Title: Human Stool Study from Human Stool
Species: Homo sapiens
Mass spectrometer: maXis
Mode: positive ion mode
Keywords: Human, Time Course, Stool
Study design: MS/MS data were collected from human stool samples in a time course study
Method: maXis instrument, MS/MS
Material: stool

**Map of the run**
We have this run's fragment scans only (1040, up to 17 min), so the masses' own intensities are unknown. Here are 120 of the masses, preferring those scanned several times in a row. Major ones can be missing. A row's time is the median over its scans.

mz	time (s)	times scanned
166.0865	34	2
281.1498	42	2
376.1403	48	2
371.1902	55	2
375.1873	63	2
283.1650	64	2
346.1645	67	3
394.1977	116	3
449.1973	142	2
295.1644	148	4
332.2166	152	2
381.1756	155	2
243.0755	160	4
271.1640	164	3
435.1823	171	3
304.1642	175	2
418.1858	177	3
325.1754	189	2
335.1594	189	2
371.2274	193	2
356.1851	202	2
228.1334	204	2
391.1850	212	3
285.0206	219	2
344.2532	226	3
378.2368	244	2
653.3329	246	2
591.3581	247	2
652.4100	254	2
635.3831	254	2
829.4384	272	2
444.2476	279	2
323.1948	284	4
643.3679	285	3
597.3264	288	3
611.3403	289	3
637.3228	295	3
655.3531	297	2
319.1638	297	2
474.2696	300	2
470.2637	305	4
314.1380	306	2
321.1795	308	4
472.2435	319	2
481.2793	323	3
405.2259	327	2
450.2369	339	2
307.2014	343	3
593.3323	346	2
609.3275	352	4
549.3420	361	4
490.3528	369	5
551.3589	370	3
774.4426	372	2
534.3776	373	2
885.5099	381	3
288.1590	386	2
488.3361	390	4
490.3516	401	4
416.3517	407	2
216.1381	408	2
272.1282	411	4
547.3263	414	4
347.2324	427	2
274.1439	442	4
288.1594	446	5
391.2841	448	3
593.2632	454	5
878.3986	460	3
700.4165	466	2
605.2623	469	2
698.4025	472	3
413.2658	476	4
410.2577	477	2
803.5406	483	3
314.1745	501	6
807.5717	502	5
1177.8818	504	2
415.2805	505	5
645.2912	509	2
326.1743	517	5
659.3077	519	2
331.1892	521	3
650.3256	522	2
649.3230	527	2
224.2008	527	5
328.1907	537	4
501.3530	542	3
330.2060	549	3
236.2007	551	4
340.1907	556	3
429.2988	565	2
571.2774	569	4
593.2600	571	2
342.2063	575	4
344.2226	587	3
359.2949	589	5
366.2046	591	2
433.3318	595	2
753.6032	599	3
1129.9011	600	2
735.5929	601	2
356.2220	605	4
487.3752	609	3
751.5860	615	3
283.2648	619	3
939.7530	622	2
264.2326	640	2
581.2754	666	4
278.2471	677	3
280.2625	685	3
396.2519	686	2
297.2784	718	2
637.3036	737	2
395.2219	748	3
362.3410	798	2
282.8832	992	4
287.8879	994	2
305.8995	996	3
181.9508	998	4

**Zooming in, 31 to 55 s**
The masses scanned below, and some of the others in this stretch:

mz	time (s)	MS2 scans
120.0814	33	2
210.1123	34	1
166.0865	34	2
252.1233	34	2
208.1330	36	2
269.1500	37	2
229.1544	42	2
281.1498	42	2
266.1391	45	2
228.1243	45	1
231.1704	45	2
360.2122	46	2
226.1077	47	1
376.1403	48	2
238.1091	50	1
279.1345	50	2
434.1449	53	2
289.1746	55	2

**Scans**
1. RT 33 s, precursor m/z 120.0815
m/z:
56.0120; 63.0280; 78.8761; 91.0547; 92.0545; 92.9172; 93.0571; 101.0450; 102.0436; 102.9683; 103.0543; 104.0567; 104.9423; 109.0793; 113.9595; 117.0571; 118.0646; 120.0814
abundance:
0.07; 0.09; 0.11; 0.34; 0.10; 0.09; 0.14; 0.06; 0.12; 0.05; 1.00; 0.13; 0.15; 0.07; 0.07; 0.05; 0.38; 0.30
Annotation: Tentative composition C8H10N+. A better scan would help confirm this.
Fragment ions: m/z 91.0547 C7H7+ loss of CH3N; m/z 93.0571 C6H7N+•; m/z 103.0543 C8H7+ loss of NH3; m/z 120.0814 precursor

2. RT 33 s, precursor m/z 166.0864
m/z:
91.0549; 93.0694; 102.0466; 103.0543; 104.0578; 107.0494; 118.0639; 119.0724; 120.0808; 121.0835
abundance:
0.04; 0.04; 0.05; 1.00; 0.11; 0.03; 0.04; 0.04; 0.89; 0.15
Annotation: Ion formula C9H12NO2+; adduct and structure open.
Fragment ions: m/z 91.0549 C7H7+ loss of C2H5NO2; m/z 103.0543 C8H7+ loss of CH5NO2; m/z 120.0808 C8H10N+ loss of CH2O2

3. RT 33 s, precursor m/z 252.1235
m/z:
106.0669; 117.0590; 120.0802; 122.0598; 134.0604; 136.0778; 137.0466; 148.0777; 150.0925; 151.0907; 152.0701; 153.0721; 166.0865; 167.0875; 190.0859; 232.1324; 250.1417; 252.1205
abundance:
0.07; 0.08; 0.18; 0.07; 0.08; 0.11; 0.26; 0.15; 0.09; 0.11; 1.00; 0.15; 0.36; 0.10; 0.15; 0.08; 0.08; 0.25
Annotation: C13H18NO4+; most likely C13H17NO4 as [M+H]+. No structure assigned.
Fragment ions: m/z 120.0802 C8H10N+; m/z 122.0598 C7H8NO+; m/z 134.0604 C8H8NO+; m/z 137.0466 C7H7NO2+•; m/z 152.0701 C8H10NO2+; m/z 166.0865 C9H12NO2+ loss of C4H6O2; m/z 190.0859 C11H12NO2+ loss of C2H6O2; m/z 252.1205 precursor

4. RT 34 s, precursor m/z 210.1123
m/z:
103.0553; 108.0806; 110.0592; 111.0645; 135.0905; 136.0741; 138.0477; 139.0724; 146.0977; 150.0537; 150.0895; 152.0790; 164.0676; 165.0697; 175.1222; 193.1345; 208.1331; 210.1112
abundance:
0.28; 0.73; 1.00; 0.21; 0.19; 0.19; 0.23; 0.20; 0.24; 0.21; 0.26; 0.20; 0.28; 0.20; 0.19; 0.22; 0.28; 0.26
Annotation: Tentative composition C11H16NO3+. A better scan would help confirm this. Much of the strong signal is not assigned to this ion.

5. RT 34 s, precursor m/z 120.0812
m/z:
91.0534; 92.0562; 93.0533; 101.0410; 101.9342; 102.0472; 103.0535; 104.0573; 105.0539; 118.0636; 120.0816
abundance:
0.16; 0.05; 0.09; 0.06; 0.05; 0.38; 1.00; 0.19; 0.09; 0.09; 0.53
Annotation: Tentative composition C8H10N+. A better scan would help confirm this.
Fragment ions: m/z 91.0534 C7H7+ loss of CH3N; m/z 102.0472 C8H6+•; m/z 103.0535 C8H7+ loss of NH3; m/z 120.0816 precursor

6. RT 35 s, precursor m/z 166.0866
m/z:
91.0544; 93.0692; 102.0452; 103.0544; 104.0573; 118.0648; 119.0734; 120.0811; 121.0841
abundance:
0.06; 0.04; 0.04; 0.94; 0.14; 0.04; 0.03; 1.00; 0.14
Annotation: Ion formula C9H12NO2+; adduct and structure open.
Fragment ions: m/z 91.0544 C7H7+ loss of C2H5NO2; m/z 103.0544 C8H7+ loss of CH5NO2; m/z 118.0648 C8H8N+ loss of CH4O2; m/z 120.0811 C8H10N+ loss of CH2O2

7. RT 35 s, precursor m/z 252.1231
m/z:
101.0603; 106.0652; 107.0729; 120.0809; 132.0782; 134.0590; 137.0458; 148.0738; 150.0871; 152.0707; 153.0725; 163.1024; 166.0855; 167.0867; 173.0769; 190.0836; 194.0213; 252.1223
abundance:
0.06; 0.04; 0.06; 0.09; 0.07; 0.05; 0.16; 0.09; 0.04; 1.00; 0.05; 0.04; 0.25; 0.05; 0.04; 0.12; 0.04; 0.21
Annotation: C13H18NO4+; most likely C13H17NO4 as [M+H]+. No structure assigned.
Fragment ions: m/z 101.0603 C5H9O2+; m/z 120.0809 C8H10N+; m/z 134.0590 C8H8NO+; m/z 137.0458 C7H7NO2+•; m/z 152.0707 C8H10NO2+; m/z 166.0855 C9H12NO2+ loss of C4H6O2; m/z 252.1223 precursor

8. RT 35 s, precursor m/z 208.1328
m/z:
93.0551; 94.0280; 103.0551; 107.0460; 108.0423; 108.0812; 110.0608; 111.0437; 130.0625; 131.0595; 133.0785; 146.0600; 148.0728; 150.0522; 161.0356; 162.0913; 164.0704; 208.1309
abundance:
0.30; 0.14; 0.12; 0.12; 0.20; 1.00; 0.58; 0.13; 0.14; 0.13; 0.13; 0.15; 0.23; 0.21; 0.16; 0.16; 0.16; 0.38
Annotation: Ion formula C12H18NO2+; adduct and structure open.
Fragment ions: m/z 94.0280 C5H4NO+; m/z 103.0551 C8H7+; m/z 108.0812 C7H10N+; m/z 110.0608 C6H8NO+ loss of C6H10O; m/z 111.0437 C6H7O2+ loss of C6H11N; m/z 146.0600 C9H8NO+; m/z 162.0913 C10H12NO+ loss of C2H6O; m/z 164.0704 C9H10NO2+ loss of C3H8; m/z 208.1309 precursor

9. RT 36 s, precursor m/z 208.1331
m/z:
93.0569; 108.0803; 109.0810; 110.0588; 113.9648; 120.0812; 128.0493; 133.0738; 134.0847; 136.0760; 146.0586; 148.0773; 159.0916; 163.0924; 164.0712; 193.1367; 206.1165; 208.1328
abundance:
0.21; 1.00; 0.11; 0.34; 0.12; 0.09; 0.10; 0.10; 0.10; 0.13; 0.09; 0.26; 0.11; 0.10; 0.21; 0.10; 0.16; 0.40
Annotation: Ion formula C12H18NO2+; adduct and structure open.
Fragment ions: m/z 93.0569 C6H7N+•; m/z 108.0803 C7H10N+; m/z 110.0588 C6H8NO+ loss of C6H10O; m/z 120.0812 C8H10N+ loss of C4H8O2; m/z 128.0493 C9H6N+; m/z 136.0760 C8H10NO+ loss of C4H8O; m/z 146.0586 C9H8NO+; m/z 164.0712 C9H10NO2+ loss of C3H8; m/z 208.1328 precursor

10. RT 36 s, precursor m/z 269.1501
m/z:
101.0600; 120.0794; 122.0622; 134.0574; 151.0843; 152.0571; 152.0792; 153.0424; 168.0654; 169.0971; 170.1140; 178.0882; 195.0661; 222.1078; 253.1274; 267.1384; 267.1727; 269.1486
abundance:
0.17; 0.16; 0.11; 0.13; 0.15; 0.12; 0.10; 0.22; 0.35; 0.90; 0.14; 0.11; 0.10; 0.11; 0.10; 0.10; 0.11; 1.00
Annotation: Comes out with scan 3, and the two masses fit one molecule, C13H17NO4, as [M+H]+ there and [M+NH4]+ here. So this ion is probably C13H21N2O4+.
Fragment ions: m/z 101.0600 C5H9O2+; m/z 120.0794 C8H10N+; m/z 152.0571 C7H8N2O2+•; m/z 153.0424 C7H7NO3+•; m/z 168.0654 C8H10NO3+; m/z 169.0971 C8H13N2O2+; m/z 195.0661 C10H11O4+ loss of C3H10N2; m/z 269.1486 precursor

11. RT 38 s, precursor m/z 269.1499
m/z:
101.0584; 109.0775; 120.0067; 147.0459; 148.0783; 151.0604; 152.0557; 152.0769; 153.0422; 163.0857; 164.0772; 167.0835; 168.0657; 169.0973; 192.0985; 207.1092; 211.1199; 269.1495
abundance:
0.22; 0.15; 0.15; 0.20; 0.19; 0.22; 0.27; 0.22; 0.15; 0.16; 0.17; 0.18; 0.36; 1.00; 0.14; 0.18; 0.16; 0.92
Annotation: Appears at about the same time as scan 3, and the two masses fit one molecule, C13H17NO4, as [M+H]+ there and [M+NH4]+ here. The ion is then C13H21N2O4+.

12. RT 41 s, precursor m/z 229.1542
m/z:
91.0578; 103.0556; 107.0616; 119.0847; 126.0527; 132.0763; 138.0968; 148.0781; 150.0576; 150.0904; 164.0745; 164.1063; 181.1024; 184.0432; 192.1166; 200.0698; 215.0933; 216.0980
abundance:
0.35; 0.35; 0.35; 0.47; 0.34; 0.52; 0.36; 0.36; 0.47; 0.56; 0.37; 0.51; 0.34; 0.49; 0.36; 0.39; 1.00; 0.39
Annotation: No confident match or formula.

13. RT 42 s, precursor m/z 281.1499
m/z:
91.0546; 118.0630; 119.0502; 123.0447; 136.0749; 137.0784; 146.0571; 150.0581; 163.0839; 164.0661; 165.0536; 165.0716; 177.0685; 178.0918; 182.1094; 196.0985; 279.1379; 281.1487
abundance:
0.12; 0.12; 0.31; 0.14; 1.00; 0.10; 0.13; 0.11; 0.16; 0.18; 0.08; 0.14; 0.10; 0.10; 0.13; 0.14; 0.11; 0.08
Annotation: C14H21N2O4+; most likely C14H20N2O4 as [M+H]+. No structure assigned.
Fragment ions: m/z 91.0546 C7H7+; m/z 123.0447 C7H7O2+; m/z 136.0749 C8H10NO+; m/z 165.0536 C9H9O3+; m/z 196.0985 C13H12N2+•; m/z 281.1487 precursor
Chance of each structure: 2-(butylcarbamoylamino)-3-(4-hydroxyphenyl)propanoic acid, CCCCNC(=O)NC(Cc1ccc(O)cc1)C(=O)O as [M+H]+, p=0.10; CCC=CC(=O)NC(Cc1ccc(O)cc1)C(=O)O as [M+NH4]+, p=0.05; CCC(C)NC(=O)NC(Cc1ccc(O)cc1)C(=O)O as [M+H]+, p=0.04; 2-(3-aminopentanoylamino)-3-(4-hydroxyphenyl)propanoic acid, CCC(N)CC(=O)NC(Cc1ccc(O)cc1)C(=O)O as [M+H]+, p=0.03; not listed, p=0.78

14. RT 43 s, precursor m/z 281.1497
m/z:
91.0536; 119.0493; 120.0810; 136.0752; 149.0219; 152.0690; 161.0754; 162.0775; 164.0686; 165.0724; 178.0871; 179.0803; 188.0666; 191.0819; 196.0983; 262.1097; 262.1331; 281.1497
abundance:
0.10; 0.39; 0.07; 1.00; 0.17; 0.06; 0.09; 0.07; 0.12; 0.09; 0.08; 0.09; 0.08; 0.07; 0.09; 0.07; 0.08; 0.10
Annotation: C14H21N2O4+; most likely C14H20N2O4 as [M+H]+. No structure assigned. A better scan would help confirm this.
Fragment ions: m/z 91.0536 C7H7+; m/z 119.0493 C8H7O+; m/z 120.0810 C8H10N+; m/z 136.0752 C8H10NO+; m/z 149.0219 C8H5O3+; m/z 178.0871 C10H12NO2+; m/z 179.0803 C9H11N2O2+; m/z 191.0819 C10H11N2O2+ loss of C4H10O2; m/z 281.1497 precursor

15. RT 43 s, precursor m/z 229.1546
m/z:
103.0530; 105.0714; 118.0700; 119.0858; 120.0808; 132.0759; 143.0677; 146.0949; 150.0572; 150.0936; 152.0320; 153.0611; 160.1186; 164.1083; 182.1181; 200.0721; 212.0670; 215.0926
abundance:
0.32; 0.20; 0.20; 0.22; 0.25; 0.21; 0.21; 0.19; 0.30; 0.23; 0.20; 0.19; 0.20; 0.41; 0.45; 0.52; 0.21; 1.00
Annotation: Fragments with one fitting formula: 119.0858 C9H11+.

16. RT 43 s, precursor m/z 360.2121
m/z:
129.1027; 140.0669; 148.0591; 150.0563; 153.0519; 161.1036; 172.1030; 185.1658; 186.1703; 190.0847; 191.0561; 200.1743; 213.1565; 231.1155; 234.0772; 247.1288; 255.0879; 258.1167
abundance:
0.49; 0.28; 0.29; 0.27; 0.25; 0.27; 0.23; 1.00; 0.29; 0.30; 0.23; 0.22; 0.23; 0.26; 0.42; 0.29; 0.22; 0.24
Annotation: Tentative composition C16H30N3O6+. This spectrum alone may not be enough to confirm it.
Fragment ions: m/z 129.1027 C6H13N2O+; m/z 148.0591 C5H10NO4+; m/z 153.0519 C6H7N3O2+•; m/z 185.1658 C10H21N2O+; m/z 190.0847 C11H12NO2+; m/z 191.0561 C10H9NO3+•; m/z 200.1743 C10H22N3O+; m/z 247.1288 C10H19N2O5+

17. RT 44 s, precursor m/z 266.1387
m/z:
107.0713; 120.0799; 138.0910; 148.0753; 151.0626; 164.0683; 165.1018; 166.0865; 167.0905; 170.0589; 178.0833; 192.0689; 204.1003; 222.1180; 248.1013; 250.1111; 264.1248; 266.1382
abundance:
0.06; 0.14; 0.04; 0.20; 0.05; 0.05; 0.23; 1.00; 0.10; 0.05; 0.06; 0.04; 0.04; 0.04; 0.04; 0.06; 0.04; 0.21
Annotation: Tentative composition C14H20NO4+.
Fragment ions: m/z 120.0799 C8H10N+; m/z 138.0910 C8H12NO+; m/z 148.0753 C9H10NO+; m/z 166.0865 C9H12NO2+; m/z 170.0589 C11H8NO+; m/z 204.1003 C12H14NO2+ loss of C2H6O2; m/z 266.1382 precursor

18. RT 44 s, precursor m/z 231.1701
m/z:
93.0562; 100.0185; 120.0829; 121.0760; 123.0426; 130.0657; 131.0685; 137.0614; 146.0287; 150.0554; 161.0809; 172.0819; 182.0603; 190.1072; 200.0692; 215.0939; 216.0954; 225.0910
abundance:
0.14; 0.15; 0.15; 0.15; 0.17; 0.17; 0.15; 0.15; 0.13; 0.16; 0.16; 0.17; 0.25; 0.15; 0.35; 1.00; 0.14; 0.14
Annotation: Tentative composition C11H23N2O3+. A better scan would help confirm this. Much of the strong signal is not assigned to this ion.

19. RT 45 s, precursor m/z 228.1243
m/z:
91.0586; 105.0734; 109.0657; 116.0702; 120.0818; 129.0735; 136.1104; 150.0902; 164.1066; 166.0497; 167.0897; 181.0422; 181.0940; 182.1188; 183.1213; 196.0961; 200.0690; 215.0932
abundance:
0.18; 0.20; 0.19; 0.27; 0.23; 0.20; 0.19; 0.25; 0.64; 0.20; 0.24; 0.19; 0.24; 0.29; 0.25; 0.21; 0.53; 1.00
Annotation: Tentative composition C11H18NO4+. A better scan would help confirm this. Much of the strong signal is not assigned to this ion.

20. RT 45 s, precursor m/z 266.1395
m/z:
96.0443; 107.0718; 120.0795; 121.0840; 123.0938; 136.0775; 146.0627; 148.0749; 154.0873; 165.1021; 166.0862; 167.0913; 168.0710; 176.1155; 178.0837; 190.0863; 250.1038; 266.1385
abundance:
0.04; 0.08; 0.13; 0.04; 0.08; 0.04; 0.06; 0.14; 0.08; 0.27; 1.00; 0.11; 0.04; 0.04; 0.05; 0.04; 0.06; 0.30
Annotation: Tentative composition C14H20NO4+.
Fragment ions: m/z 120.0795 C8H10N+; m/z 148.0749 C9H10NO+; m/z 166.0862 C9H12NO2+; m/z 266.1385 precursor

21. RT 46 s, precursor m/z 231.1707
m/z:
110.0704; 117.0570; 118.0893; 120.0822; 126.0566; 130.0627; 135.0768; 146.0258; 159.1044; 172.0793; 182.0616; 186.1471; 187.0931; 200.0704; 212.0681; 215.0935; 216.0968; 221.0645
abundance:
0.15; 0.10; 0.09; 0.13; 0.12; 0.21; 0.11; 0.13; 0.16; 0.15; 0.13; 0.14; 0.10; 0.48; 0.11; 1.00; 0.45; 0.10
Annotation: Tentative composition C11H23N2O3+. A better scan would help confirm this. Much of the strong signal is not assigned to this ion.

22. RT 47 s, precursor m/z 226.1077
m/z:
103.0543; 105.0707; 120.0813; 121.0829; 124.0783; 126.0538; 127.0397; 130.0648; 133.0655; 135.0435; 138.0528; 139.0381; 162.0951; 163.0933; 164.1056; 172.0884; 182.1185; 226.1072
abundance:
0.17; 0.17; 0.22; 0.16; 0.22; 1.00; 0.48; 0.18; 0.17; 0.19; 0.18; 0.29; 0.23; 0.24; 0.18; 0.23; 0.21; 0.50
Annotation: C11H16NO4+; most likely C11H15NO4 as [M+H]+. No structure assigned.
Fragment ions: m/z 103.0543 C8H7+; m/z 105.0707 C8H9+; m/z 120.0813 C8H10N+; m/z 126.0538 C6H8NO2+; m/z 127.0397 C6H7O3+ loss of C5H9NO; m/z 130.0648 C9H8N+; m/z 133.0655 C9H9O+ loss of C2H7NO3; m/z 135.0435 C8H7O2+ loss of C3H9NO2; m/z 139.0381 C7H7O3+ loss of C4H9NO; m/z 164.1056 C10H14NO+ loss of CH2O3; m/z 182.1185 C10H16NO2+ loss of CO2; m/z 226.1072 precursor

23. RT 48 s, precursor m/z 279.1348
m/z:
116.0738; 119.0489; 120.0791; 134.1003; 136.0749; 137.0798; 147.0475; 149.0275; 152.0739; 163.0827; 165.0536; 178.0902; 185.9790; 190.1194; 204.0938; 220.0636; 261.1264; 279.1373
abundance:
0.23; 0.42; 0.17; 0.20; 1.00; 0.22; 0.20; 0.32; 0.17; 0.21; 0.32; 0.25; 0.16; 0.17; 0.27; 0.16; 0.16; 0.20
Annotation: Tentative composition C14H19N2O4+. A better scan would help confirm this. Much of the strong signal is not assigned to this ion.

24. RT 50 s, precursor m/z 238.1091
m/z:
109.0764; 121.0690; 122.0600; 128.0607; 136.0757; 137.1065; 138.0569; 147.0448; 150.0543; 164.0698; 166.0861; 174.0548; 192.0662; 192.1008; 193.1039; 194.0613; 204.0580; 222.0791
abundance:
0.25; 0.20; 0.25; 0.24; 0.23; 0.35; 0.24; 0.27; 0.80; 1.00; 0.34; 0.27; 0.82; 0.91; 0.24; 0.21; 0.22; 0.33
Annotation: Tentative composition C12H16NO4+. A better scan would help confirm this.
Fragment ions: m/z 122.0600 C7H8NO+; m/z 128.0607 C10H8+•; m/z 136.0757 C8H10NO+; m/z 147.0448 C9H7O2+ loss of C3H9NO2; m/z 150.0543 C8H8NO2+ loss of C4H8O2; m/z 164.0698 C9H10NO2+ loss of C3H6O2; m/z 166.0861 C9H12NO2+ loss of C3H4O2; m/z 174.0548 C10H8NO2+; m/z 192.0662 C10H10NO3+ loss of C2H6O; m/z 192.1008 C11H14NO2+ loss of CH2O2

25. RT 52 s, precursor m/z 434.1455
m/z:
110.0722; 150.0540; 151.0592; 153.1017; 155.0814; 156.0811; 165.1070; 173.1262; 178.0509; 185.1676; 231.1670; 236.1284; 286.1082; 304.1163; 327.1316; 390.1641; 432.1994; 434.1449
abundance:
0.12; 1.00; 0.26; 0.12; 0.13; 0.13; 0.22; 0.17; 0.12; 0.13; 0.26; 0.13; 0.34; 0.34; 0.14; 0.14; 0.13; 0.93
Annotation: Fragments with one fitting formula: 156.0811 C11H10N+.

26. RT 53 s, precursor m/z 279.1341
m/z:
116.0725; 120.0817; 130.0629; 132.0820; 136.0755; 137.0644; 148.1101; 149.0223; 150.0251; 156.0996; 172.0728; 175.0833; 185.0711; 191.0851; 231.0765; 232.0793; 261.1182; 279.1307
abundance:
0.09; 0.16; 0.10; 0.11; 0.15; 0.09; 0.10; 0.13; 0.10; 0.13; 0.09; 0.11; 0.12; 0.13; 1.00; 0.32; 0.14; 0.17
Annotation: C14H19N2O4+; most likely C14H18N2O4 as [M+H]+. No structure assigned. A better scan would help confirm this.
Fragment ions: m/z 120.0817 C8H10N+; m/z 136.0755 C8H10NO+; m/z 149.0223 C8H5O3+; m/z 185.0711 C11H9N2O+; m/z 231.0765 C12H11N2O3+; m/z 279.1307 precursor

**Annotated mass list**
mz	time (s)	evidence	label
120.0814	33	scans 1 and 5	tentatively C8H10N+
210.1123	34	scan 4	tentatively C11H16NO3+ (the spectrum may be mixed)
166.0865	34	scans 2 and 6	C9H12NO2+
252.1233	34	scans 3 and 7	probably C13H17NO4 [M+H]+
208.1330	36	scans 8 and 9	C12H18NO2+
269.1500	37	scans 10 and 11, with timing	probably [M+NH4]+ of the molecule that gives 252.1233 (C13H17NO4)
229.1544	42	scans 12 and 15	unassigned
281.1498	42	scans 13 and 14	probably C14H20N2O4 [M+H]+
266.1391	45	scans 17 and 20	tentatively C14H20NO4+
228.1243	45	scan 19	tentatively C11H18NO4+ (the spectrum may be mixed)
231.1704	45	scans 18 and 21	tentatively C11H23N2O3+ (the spectrum may be mixed)
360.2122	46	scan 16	tentatively C16H30N3O6+
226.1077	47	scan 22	probably C11H15NO4 [M+H]+
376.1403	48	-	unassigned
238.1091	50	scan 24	tentatively C12H16NO4+
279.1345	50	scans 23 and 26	probably C14H18N2O4 [M+H]+
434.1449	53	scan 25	unassigned
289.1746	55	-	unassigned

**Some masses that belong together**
- At 34 s, 2 masses probably come from one molecule, C13H17NO4: 252.1233 [M+H]+ and 269.1500 [M+NH4]+.